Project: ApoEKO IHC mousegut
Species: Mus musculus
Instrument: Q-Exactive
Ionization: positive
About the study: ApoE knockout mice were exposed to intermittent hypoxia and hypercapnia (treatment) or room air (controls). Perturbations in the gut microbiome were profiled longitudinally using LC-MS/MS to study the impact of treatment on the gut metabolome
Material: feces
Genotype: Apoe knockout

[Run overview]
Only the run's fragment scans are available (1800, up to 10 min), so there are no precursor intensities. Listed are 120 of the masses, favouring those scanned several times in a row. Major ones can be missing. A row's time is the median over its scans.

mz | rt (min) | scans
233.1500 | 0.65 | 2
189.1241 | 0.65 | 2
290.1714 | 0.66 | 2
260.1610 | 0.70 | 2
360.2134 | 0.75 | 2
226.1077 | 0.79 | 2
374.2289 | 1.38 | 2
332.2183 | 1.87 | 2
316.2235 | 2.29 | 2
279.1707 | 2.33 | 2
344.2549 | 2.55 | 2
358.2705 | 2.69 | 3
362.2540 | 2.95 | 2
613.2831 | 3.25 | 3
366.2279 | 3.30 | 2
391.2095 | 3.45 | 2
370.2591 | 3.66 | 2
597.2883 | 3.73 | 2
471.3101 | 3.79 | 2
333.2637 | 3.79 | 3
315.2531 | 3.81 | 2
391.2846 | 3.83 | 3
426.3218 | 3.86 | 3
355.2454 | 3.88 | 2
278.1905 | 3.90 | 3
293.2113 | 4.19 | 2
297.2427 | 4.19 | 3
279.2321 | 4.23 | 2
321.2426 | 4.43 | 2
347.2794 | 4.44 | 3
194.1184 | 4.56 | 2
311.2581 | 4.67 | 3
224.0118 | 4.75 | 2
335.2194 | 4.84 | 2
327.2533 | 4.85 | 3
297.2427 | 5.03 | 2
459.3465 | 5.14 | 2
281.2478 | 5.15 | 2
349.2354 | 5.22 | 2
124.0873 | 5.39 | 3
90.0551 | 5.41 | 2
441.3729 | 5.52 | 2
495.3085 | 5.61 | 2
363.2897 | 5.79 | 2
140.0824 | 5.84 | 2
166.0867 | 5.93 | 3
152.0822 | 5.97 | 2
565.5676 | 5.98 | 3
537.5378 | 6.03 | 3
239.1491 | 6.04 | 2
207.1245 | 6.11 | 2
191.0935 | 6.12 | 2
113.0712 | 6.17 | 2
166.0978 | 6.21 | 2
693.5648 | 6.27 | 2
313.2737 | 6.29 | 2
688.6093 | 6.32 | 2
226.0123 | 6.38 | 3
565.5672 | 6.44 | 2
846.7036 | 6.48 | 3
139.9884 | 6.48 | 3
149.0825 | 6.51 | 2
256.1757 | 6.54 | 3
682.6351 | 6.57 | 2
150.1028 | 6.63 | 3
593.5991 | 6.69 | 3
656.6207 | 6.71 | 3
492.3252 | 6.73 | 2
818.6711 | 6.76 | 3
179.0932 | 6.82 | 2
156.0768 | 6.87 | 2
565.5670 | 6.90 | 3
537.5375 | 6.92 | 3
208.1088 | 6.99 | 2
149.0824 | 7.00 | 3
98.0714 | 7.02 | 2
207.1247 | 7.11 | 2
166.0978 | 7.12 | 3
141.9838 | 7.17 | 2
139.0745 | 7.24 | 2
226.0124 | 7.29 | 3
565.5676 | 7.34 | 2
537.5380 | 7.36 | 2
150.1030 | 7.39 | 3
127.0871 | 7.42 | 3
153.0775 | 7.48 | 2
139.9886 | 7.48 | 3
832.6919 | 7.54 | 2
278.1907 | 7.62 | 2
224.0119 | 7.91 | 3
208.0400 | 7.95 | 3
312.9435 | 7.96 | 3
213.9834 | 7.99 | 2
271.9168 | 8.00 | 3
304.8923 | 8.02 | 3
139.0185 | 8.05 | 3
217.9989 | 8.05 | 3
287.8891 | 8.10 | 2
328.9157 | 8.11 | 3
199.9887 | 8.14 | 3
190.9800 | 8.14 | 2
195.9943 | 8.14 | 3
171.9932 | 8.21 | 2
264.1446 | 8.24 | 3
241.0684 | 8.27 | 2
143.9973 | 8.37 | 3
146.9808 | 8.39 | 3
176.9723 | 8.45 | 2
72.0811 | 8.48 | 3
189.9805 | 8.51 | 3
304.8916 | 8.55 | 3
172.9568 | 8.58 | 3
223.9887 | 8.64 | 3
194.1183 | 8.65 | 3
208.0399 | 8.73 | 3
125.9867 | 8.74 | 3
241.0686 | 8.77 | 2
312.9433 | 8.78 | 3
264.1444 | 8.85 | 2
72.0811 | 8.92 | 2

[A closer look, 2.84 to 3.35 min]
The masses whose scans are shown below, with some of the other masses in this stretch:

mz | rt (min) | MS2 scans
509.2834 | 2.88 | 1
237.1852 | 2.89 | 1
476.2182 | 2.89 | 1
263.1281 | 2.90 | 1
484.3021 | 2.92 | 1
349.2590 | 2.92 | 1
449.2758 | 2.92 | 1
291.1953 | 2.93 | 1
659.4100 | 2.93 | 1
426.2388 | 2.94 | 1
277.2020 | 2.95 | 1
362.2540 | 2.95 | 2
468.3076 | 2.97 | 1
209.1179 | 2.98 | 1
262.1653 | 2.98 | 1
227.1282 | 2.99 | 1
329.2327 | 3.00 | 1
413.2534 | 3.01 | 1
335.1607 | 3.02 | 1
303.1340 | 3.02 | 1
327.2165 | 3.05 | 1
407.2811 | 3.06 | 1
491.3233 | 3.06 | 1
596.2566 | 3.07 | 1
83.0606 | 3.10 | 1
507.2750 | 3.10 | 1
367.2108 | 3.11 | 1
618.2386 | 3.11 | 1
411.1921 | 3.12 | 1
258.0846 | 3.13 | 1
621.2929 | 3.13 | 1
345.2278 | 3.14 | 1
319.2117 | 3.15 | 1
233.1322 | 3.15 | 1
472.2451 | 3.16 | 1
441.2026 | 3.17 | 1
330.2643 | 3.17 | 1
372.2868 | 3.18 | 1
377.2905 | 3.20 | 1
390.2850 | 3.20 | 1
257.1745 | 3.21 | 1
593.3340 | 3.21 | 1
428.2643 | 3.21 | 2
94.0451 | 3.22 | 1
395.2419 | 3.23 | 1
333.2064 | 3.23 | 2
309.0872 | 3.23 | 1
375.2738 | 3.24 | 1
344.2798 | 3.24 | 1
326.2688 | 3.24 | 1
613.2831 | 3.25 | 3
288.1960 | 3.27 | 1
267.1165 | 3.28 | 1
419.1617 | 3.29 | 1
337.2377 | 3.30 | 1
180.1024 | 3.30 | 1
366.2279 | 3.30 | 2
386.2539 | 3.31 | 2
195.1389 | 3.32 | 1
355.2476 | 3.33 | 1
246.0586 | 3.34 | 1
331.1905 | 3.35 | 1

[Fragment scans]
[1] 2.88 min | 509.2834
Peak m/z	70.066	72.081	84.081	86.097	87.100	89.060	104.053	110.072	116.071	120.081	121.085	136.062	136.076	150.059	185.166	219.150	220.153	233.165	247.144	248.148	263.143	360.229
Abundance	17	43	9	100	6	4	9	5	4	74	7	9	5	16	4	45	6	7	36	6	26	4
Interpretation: By mass alone: 136.062 C5H6N5+, 120.081 C8H10N+, 110.072 C5H8N3+, 86.097 C5H12N+, 84.081 C5H10N+, 72.081 C4H10N+, 70.066 C4H8N+. Often a marker: 120.081 (phenylalanine immonium), 70.066 (proline immonium); isomers are possible.

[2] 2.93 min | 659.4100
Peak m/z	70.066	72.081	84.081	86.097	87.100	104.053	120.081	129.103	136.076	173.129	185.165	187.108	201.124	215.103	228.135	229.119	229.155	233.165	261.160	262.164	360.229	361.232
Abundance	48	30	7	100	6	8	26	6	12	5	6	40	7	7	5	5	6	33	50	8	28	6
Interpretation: By mass alone: 173.129 C8H17N2O2+, 136.076 C8H10NO+, 129.103 C6H13N2O+, 120.081 C8H10N+, 86.097 C5H12N+, 84.081 C5H10N+, 72.081 C4H10N+, 70.066 C4H8N+. Often a marker: 120.081 (phenylalanine immonium), 86.097 (leucine or isoleucine immonium), 70.066 (proline immonium); isomers are possible.

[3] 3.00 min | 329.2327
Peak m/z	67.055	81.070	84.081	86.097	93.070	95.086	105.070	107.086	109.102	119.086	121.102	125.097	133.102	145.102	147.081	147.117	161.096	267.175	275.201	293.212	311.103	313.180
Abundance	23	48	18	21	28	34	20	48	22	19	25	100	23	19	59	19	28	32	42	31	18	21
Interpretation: Losses from the precursor: 2 H2O to 293.212, 3 H2O to 275.201. By mass alone: 125.097 C8H13O+, 121.102 C9H13+, 119.086 C9H11+, 109.102 C8H13+, 107.086 C8H11+, 105.070 C8H9+, 95.086 C7H11+, 93.070 C7H9+, 86.097 C5H12N+, 84.081 C5H10N+, 81.070 C6H9+, 67.055 C5H7+. Often a marker: 86.097 (leucine or isoleucine immonium), 84.081 (lysine or pipecolate immonium); isomers are possible.

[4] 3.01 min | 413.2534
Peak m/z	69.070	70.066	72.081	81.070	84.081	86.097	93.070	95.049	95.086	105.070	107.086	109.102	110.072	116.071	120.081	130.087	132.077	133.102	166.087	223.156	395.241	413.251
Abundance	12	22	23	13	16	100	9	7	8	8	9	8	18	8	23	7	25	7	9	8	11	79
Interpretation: By mass alone: 133.102 C10H13+, 130.087 C6H12NO2+, 120.081 C8H10N+, 116.071 C5H10NO2+, 110.072 C5H8N3+, 109.102 C8H13+, 107.086 C8H11+, 105.070 C8H9+, 95.086 C7H11+, 95.049 C6H7O+, 93.070 C7H9+, 86.097 C5H12N+, 84.081 C5H10N+, 81.070 C6H9+, 72.081 C4H10N+, 70.066 C4H8N+, 69.070 C5H9+. Often a marker: 120.081 (phenylalanine immonium), 110.072 (histidine immonium), 86.097 (leucine or isoleucine immonium); isomers are possible.

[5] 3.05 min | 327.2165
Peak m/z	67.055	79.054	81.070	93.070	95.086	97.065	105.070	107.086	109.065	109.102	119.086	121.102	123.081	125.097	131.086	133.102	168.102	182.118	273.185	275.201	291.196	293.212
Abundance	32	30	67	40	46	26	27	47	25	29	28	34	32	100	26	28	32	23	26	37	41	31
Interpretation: Losses from the precursor: 2 H2O to 291.196, 3 H2O to 273.185. By mass alone: 133.102 C10H13+, 131.086 C10H11+, 125.097 C8H13O+, 123.081 C8H11O+, 121.102 C9H13+, 119.086 C9H11+, 109.102 C8H13+, 109.065 C7H9O+, 107.086 C8H11+, 105.070 C8H9+, 97.065 C6H9O+, 95.086 C7H11+, 93.070 C7H9+, 81.070 C6H9+, 79.054 C6H7+, 67.055 C5H7+.

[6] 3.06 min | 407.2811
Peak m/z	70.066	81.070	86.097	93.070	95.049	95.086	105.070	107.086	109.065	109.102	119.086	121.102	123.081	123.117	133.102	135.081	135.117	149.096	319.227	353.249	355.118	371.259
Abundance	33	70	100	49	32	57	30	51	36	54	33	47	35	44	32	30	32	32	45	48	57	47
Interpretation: Formula candidates: C25H35N4O+ 0.16. Losses from the precursor: 3 H2O to 353.249. By mass alone: 149.096 C10H13O+, 135.117 C10H15+, 135.081 C9H11O+, 133.102 C10H13+, 123.117 C9H15+, 123.081 C8H11O+, 121.102 C9H13+, 119.086 C9H11+, 109.102 C8H13+, 109.065 C7H9O+, 107.086 C8H11+, 105.070 C8H9+, 95.086 C7H11+, 95.049 C6H7O+, 93.070 C7H9+, 86.097 C5H12N+, 81.070 C6H9+, 70.066 C4H8N+. Often a marker: 86.097 (leucine or isoleucine immonium), 70.066 (proline immonium); isomers are possible.

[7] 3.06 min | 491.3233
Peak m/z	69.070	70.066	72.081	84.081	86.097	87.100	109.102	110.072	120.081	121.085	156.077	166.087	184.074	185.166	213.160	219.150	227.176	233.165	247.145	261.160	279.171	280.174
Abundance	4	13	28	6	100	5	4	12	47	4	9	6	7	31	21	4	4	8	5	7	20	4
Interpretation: [M+H]+ of C26H42N4O5; a weak lead is CC(C)CC(N)C(=O)NC(CC(C)C)C(=O)NC(C(=O)NC(Cc1ccccc1)C(=O)O)C(C)C or something close to it. Class: Polypeptides.
Peak formulas, by exact mass:
279.171 C15H23N2O3+
261.160 C15H21N2O2+
247.145 C14H19N2O2+
233.165 C14H21N2O+
213.160 C11H21N2O2+
185.166 C10H21N2O+
166.087 C9H12NO2+
156.077 C6H10N3O2+
120.081 C8H10N+
110.072 C5H8N3+
86.097 C5H12N+
84.081 C5H10N+
72.081 C4H10N+
70.066 C4H8N+
69.070 C5H9+

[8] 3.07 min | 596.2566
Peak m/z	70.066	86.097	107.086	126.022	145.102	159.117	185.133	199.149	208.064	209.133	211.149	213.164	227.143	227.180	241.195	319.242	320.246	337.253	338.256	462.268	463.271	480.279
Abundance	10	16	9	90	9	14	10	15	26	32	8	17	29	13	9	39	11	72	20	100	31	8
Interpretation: The ion is C26H46NO10S2+. Class: Steroids and steroid derivatives.
Peak formulas, by exact mass:
337.253 C24H33O+
319.242 C24H31+
241.195 C18H25+
227.180 C17H23+
227.143 C16H19O+
213.164 C16H21+
211.149 C16H19+
209.133 C16H17+
208.064 C7H14NO4S+
199.149 C15H19+
185.133 C14H17+
159.117 C12H15+
145.102 C11H13+
126.022 C2H8NO3S+
107.086 C8H11+
86.097 C5H12N+
70.066 C4H8N+

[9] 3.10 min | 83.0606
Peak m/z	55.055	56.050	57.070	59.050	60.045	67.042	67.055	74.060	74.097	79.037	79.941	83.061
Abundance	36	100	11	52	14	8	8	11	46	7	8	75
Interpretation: [M+H]+ of C4H6N2; best candidate, uncertain: Fomepizole, Cc1cn[nH]c1.

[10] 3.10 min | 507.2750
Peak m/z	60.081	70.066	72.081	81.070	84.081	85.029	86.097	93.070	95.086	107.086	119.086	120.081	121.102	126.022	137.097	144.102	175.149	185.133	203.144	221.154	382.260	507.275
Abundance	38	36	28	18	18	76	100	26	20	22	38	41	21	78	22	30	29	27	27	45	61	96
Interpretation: Likely formula C23H42N2O8S ([M+H]+, ion C23H43N2O8S+).
Peak formulas, by exact mass:
507.275 C23H43N2O8S+ (precursor)
382.260 C21H36NO5+
221.154 C14H21O2+
203.144 C14H19O+
185.133 C14H17+
175.149 C13H19+
144.102 C7H14NO2+
137.097 C9H13O+
126.022 C2H8NO3S+
121.102 C9H13+
120.081 C8H10N+
119.086 C9H11+
107.086 C8H11+
95.086 C7H11+
93.070 C7H9+
86.097 C5H12N+
85.029 C4H5O2+
84.081 C5H10N+
81.070 C6H9+
72.081 C4H10N+
70.066 C4H8N+
60.081 C3H10N+
Ranked candidates for C23H42N2O8S [M+H]+:
C[N+](C)(C)CC(CC(=O)[O-])OC(=O)CCCCCCCC=CCCCC(=O)NCCS(=O)(=O)O (in silico) 0.11
something else 0.89

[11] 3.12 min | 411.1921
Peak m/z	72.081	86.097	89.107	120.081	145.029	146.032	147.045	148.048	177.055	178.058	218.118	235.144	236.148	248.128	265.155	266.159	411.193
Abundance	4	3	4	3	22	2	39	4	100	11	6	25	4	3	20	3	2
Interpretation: Likely COc1cc(C=CC(=O)NCCCCNC(=O)C=Cc2ccc(O)cc2)ccc1O (C23H26N2O5, [M+H]+). Class: Cinnamic acids and derivatives.
Peak formulas, by exact mass:
411.193 C23H27N2O5+ (precursor)
265.155 C14H21N2O3+
235.144 C13H19N2O2+
218.118 C13H16NO2+
177.055 C10H9O3+ feruloyl acylium
147.045 C9H7O2+ coumaroyl acylium
145.029 C9H5O2+
72.081 C4H10N+
Ranked candidates for C23H26N2O5 [M+H]+:
COc1cc(C=CC(=O)NCCCCNC(=O)C=Cc2ccc(O)cc2)ccc1O 0.72
Coumaroyl feruloylputrescine, COc1cc(C=CC(=O)N(CCCCN)C(=O)C=Cc2ccc(O)cc2)ccc1O 0.04
something else 0.24

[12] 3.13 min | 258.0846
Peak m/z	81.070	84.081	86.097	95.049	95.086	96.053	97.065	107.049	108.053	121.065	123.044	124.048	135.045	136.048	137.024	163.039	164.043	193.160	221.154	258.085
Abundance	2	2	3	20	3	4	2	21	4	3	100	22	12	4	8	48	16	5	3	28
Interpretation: By mass alone: 123.044 C7H7O2+, 107.049 C7H7O+, 95.049 C6H7O+.

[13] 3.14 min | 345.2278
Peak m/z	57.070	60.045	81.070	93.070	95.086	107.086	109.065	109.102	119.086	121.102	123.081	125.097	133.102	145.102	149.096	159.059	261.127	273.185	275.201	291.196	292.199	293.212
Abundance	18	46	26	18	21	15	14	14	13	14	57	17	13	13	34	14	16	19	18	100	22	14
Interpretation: Losses from the precursor: 3 H2O to 291.196. By mass alone: 145.102 C11H13+, 133.102 C10H13+, 125.097 C8H13O+, 123.081 C8H11O+, 121.102 C9H13+, 119.086 C9H11+, 109.102 C8H13+, 109.065 C7H9O+, 107.086 C8H11+, 95.086 C7H11+, 93.070 C7H9+, 81.070 C6H9+, 60.045 C2H6NO+, 57.070 C4H9+.

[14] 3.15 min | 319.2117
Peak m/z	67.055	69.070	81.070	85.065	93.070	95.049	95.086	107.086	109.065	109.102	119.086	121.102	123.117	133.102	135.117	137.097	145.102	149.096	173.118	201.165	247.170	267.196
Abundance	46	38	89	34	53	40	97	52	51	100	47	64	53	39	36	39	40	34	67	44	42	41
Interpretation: By mass alone: 173.118 C9H17O3+, 123.117 C9H15+, 119.086 C9H11+, 109.102 C8H13+, 109.065 C7H9O+, 107.086 C8H11+, 95.086 C7H11+, 95.049 C6H7O+, 93.070 C7H9+, 85.065 C5H9O+, 81.070 C6H9+, 69.070 C5H9+, 67.055 C5H7+.

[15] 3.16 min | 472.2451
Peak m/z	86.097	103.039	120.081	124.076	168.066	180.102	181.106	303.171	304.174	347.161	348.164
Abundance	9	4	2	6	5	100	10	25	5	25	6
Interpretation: Best ion formula, uncertain: C25H34N3O6+. The call may need more than this one scan.
Peak formulas, by exact mass:
347.161 C18H23N2O5+
303.171 C17H23N2O3+
180.102 C10H14NO2+
168.066 C8H10NO3+
124.076 C7H10NO+
86.097 C5H12N+
Ranked candidates for C25H33N3O6 [M+H]+:
O=C(C=Cc1ccc(O)c(O)c1)NCCCCNCCCNC(=O)CCc1ccc(O)c(O)c1 0.10
NCCCCN(CCCNC(=O)CCc1ccc(O)c(O)c1)C(=O)C=Cc1ccc(O)c(O)c1 (in silico) 0.03
something else 0.87

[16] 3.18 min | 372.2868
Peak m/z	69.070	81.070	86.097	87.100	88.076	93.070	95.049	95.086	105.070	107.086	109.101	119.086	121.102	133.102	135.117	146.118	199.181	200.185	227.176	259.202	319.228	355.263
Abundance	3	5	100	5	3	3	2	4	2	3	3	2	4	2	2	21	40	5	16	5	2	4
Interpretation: Likely formula C19H37N3O4 ([M+H]+, ion C19H38N3O4+).
Peak formulas, by exact mass:
259.202 C13H27N2O3+
227.176 C12H23N2O2+
199.181 C11H23N2O+
146.118 C7H16NO2+
95.086 C7H11+
86.097 C5H12N+
81.070 C6H9+

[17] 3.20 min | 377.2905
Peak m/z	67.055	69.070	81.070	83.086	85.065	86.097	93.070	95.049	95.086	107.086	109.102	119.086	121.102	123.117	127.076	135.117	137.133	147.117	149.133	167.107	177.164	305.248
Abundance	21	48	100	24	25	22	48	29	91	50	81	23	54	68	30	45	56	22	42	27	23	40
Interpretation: By mass alone: 149.133 C11H17+, 147.117 C11H15+, 137.133 C10H17+, 135.117 C10H15+, 127.076 C7H11O2+, 123.117 C9H15+, 121.102 C9H13+, 119.086 C9H11+, 109.102 C8H13+, 107.086 C8H11+, 95.086 C7H11+, 95.049 C6H7O+, 93.070 C7H9+, 86.097 C5H12N+, 85.065 C5H9O+, 83.086 C6H11+, 81.070 C6H9+, 69.070 C5H9+, 67.055 C5H7+. Often a marker: 86.097 (leucine or isoleucine immonium); isomers are possible.

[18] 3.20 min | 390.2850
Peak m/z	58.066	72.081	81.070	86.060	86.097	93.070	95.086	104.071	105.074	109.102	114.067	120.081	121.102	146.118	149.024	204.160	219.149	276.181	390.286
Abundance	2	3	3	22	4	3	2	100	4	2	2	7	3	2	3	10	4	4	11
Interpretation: Formula candidates: C20H40NO6+ 0.72. If C20H40NO6+: peaks explained: 276.181 C13H26NO5+, 204.160 C10H22NO3+.

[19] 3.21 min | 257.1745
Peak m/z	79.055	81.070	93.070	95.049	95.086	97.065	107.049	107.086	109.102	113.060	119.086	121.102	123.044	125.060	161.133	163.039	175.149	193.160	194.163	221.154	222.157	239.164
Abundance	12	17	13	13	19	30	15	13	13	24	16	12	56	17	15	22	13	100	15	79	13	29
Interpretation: Losses from the precursor: H2O to 239.164, 2 H2O to 221.154, CH2O2 + H2O to 193.160. By mass alone: 125.060 C7H9O2+, 121.102 C9H13+, 113.060 C6H9O2+, 109.102 C8H13+, 107.086 C8H11+, 97.065 C6H9O+, 95.086 C7H11+, 95.049 C6H7O+, 93.070 C7H9+, 81.070 C6H9+, 79.055 C6H7+.

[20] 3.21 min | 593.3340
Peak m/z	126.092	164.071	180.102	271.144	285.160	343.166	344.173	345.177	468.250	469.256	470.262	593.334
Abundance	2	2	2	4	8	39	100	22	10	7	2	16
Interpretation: Likely formula C33H44N4O6 ([M+H]+, ion C33H45N4O6+). Class: Tetrapyrroles and derivatives.
Peak formulas, by exact mass:
593.334 C33H45N4O6+ (precursor)
468.250 C26H34N3O5+
344.173 C19H24N2O4+•
343.166 C19H23N2O4+
285.160 C17H21N2O2+
Ranked candidates for C33H44N4O6 [M+H]+:
CCC1=C(C)C(Cc2[nH]c(C=C3N=C(CC4NC(=O)C(C)C4CC)C(C)=C3CCC(=O)O)c(CCC(=O)O)c2C)NC1=O (in silico) 0.16
something else 0.84

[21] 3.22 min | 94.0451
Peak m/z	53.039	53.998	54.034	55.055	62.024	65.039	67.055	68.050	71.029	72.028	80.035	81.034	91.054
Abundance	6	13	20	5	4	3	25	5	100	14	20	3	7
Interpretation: Unknown.

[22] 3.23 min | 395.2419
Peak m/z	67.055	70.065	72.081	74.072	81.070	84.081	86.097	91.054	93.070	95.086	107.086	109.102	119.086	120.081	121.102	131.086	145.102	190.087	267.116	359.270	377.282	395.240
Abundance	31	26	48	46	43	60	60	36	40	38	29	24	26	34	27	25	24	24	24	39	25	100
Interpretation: Formula candidates: C18H31N6O4+ 0.34; C21H32N4NaO2+ 0.10. By mass alone: 145.102 C11H13+, 131.086 C10H11+, 121.102 C9H13+, 120.081 C8H10N+, 119.086 C9H11+, 109.102 C8H13+, 107.086 C8H11+, 95.086 C7H11+, 93.070 C7H9+, 91.054 C7H7+, 86.097 C5H12N+, 84.081 C5H10N+, 81.070 C6H9+, 74.072 C2H8N3+, 72.081 C4H10N+, 70.065 C4H8N+, 67.055 C5H7+. Often a marker: 120.081 (phenylalanine immonium), 91.054 (benzyl or tropylium), 86.097 (leucine or isoleucine immonium); isomers are possible.

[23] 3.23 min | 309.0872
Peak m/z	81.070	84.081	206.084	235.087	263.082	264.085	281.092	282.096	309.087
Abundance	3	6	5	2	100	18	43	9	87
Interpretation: Likely Flazin, O=C(O)c1cc2c([nH]c3ccccc32)c(-c2ccc(CO)o2)n1 (C17H12N2O4, [M+H]+).
Peak formulas, by exact mass:
309.087 C17H13N2O4+ (precursor)
281.092 C16H13N2O3+ (loss of CO)
263.082 C16H11N2O2+ (loss of CH2O2)
Ranked candidates for C17H12N2O4 [M+H]+:
Flazin, O=C(O)c1cc2c([nH]c3ccccc32)c(-c2ccc(CO)o2)n1 0.74
something else 0.26

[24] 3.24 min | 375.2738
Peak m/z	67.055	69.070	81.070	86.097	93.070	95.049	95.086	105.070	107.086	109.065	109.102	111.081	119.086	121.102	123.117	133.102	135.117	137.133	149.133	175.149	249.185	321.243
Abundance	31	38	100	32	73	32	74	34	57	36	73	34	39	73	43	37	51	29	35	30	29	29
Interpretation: Losses from the precursor: 3 H2O to 321.243. By mass alone: 149.133 C11H17+, 137.133 C10H17+, 135.117 C10H15+, 133.102 C10H13+, 123.117 C9H15+, 121.102 C9H13+, 119.086 C9H11+, 111.081 C7H11O+, 109.102 C8H13+, 109.065 C7H9O+, 107.086 C8H11+, 105.070 C8H9+, 95.086 C7H11+, 95.049 C6H7O+, 93.070 C7H9+, 86.097 C5H12N+, 81.070 C6H9+, 69.070 C5H9+, 67.055 C5H7+. Often a marker: 86.097 (leucine or isoleucine immonium); isomers are possible.

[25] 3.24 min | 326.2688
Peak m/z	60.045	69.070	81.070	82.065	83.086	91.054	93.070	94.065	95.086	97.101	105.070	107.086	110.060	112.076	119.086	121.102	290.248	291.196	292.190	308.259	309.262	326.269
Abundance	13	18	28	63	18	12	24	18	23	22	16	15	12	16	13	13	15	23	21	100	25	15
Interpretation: A weak lead: SPB 19:3;O3, C19H35NO3, [M+H]+.
Peak formulas, by exact mass:
326.269 C19H36NO3+ (precursor)
308.259 C19H34NO2+ (loss of H2O)
290.248 C19H32NO+ (loss of 2 H2O)
121.102 C9H13+
119.086 C9H11+
112.076 C6H10NO+
110.060 C6H8NO+
107.086 C8H11+
105.070 C8H9+
97.101 C7H13+
95.086 C7H11+
94.065 C6H8N+
93.070 C7H9+
91.054 C7H7+
83.086 C6H11+
82.065 C5H8N+
81.070 C6H9+
69.070 C5H9+
60.045 C2H6NO+

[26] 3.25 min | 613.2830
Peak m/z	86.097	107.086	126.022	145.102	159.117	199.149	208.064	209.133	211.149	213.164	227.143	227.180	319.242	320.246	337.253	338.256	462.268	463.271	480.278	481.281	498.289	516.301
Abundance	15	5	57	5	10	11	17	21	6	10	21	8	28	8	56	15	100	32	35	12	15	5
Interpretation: The ion is C26H49N2O10S2+. Class: Steroids and steroid derivatives.
Peak formulas, by exact mass:
516.301 C26H46NO7S+ (loss of H3NO3S)
227.180 C17H23+
227.143 C16H19O+
213.164 C16H21+
211.149 C16H19+
208.064 C7H14NO4S+
199.149 C15H19+
159.117 C12H15+
145.102 C11H13+
126.022 C2H8NO3S+
107.086 C8H11+
86.097 C5H12N+

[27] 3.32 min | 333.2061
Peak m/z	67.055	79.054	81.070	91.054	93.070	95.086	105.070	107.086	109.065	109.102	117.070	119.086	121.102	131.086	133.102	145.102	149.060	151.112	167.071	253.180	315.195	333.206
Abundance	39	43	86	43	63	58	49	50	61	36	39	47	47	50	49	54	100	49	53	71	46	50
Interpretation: Losses from the precursor: H2O to 315.195. By mass alone: 151.112 C10H15O+, 145.102 C11H13+, 133.102 C10H13+, 131.086 C10H11+, 121.102 C9H13+, 119.086 C9H11+, 117.070 C9H9+, 109.102 C8H13+, 109.065 C7H9O+, 107.086 C8H11+, 105.070 C8H9+, 95.086 C7H11+, 93.070 C7H9+, 91.054 C7H7+, 81.070 C6H9+, 79.054 C6H7+, 67.055 C5H7+. Often a marker: 91.054 (benzyl or tropylium); isomers are possible.

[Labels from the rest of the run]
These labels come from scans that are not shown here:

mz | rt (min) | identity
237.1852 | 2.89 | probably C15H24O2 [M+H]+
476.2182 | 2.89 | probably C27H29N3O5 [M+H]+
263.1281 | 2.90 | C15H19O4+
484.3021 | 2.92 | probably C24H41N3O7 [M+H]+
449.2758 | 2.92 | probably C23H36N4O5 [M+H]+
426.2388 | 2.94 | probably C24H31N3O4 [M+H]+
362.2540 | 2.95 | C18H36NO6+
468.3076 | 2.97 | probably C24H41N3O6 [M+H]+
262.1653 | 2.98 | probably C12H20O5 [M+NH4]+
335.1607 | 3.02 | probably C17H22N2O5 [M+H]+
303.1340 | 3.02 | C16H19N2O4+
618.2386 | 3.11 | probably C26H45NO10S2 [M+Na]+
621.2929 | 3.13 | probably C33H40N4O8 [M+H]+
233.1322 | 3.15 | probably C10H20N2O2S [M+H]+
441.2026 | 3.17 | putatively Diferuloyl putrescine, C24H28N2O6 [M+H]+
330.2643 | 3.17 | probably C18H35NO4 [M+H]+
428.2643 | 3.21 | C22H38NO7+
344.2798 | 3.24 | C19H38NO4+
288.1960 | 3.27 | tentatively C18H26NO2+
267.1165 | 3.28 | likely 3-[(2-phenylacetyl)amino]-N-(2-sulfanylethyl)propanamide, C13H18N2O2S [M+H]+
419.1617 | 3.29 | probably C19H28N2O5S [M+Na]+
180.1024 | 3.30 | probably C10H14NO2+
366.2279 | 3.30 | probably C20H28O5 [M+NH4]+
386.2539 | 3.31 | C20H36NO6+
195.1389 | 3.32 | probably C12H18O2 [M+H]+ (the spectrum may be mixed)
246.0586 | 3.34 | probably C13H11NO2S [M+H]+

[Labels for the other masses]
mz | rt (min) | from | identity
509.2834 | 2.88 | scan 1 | no label
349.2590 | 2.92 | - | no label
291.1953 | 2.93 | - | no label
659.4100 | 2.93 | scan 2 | no label
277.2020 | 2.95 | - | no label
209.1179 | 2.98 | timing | probably [M+H-2H2O]+ of the molecule that gives 262.1653 (C12H20O5)
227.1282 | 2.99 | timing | probably [M+H-H2O]+ of the molecule that gives 262.1653 (C12H20O5)
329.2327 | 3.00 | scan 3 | no label
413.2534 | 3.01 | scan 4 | no label
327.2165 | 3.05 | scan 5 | no label
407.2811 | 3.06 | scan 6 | no label
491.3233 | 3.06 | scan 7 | tentatively CC(C)CC(N)C(=O)NC(CC(C)C)C(=O)NC(C(=O)NC(Cc1ccccc1)C(=O)O)C(C)C or an isomer, C26H42N4O5 [M+H]+
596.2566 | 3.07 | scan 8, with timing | probably [M+H]+ of the molecule that gives 618.2386 (C26H45NO10S2)
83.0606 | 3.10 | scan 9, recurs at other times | tentatively Fomepizole, C4H6N2 [M+H]+ (perhaps background, or a peak's tail)
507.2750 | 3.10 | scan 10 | probably C23H42N2O8S [M+H]+
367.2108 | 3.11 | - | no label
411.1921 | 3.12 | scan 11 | likely COc1cc(C=CC(=O)NCCCCNC(=O)C=Cc2ccc(O)cc2)ccc1O, C23H26N2O5 [M+H]+
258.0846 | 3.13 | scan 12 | no label
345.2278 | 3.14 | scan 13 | no label
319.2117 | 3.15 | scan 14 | no label
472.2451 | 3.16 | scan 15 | tentatively C25H34N3O6+
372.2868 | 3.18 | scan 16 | probably C19H37N3O4 [M+H]+
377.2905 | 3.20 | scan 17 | no label
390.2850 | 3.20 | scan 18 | no label
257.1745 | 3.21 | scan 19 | no label
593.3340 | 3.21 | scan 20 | probably C33H44N4O6 [M+H]+
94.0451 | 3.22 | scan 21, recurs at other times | no label (perhaps background, or a peak's tail)
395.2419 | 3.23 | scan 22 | no label
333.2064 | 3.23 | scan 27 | no label
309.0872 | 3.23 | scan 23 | likely Flazin, C17H12N2O4 [M+H]+
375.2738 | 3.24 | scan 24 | no label
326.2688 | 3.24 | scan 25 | tentatively SPB 19:3;O3, C19H35NO3 [M+H]+
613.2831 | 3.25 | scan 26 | C26H49N2O10S2+
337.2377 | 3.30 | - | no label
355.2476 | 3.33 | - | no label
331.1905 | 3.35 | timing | probably [M+H-H2O]+ of the molecule that gives 366.2279 (C20H28O5)

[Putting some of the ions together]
- At 2.98 min, 3 masses probably come from one molecule, C12H20O5: 262.1653 [M+NH4]+, 227.1282 [M+H-H2O]+ and 209.1179 [M+H-2H2O]+.
- At 3.11 min, 2 masses probably come from one molecule, C26H45NO10S2: 618.2386 [M+Na]+ and 596.2566 [M+H]+.
- At 3.30 min, 2 masses probably come from one molecule, C20H28O5: 366.2279 [M+NH4]+ and 331.1905 [M+H-H2O]+.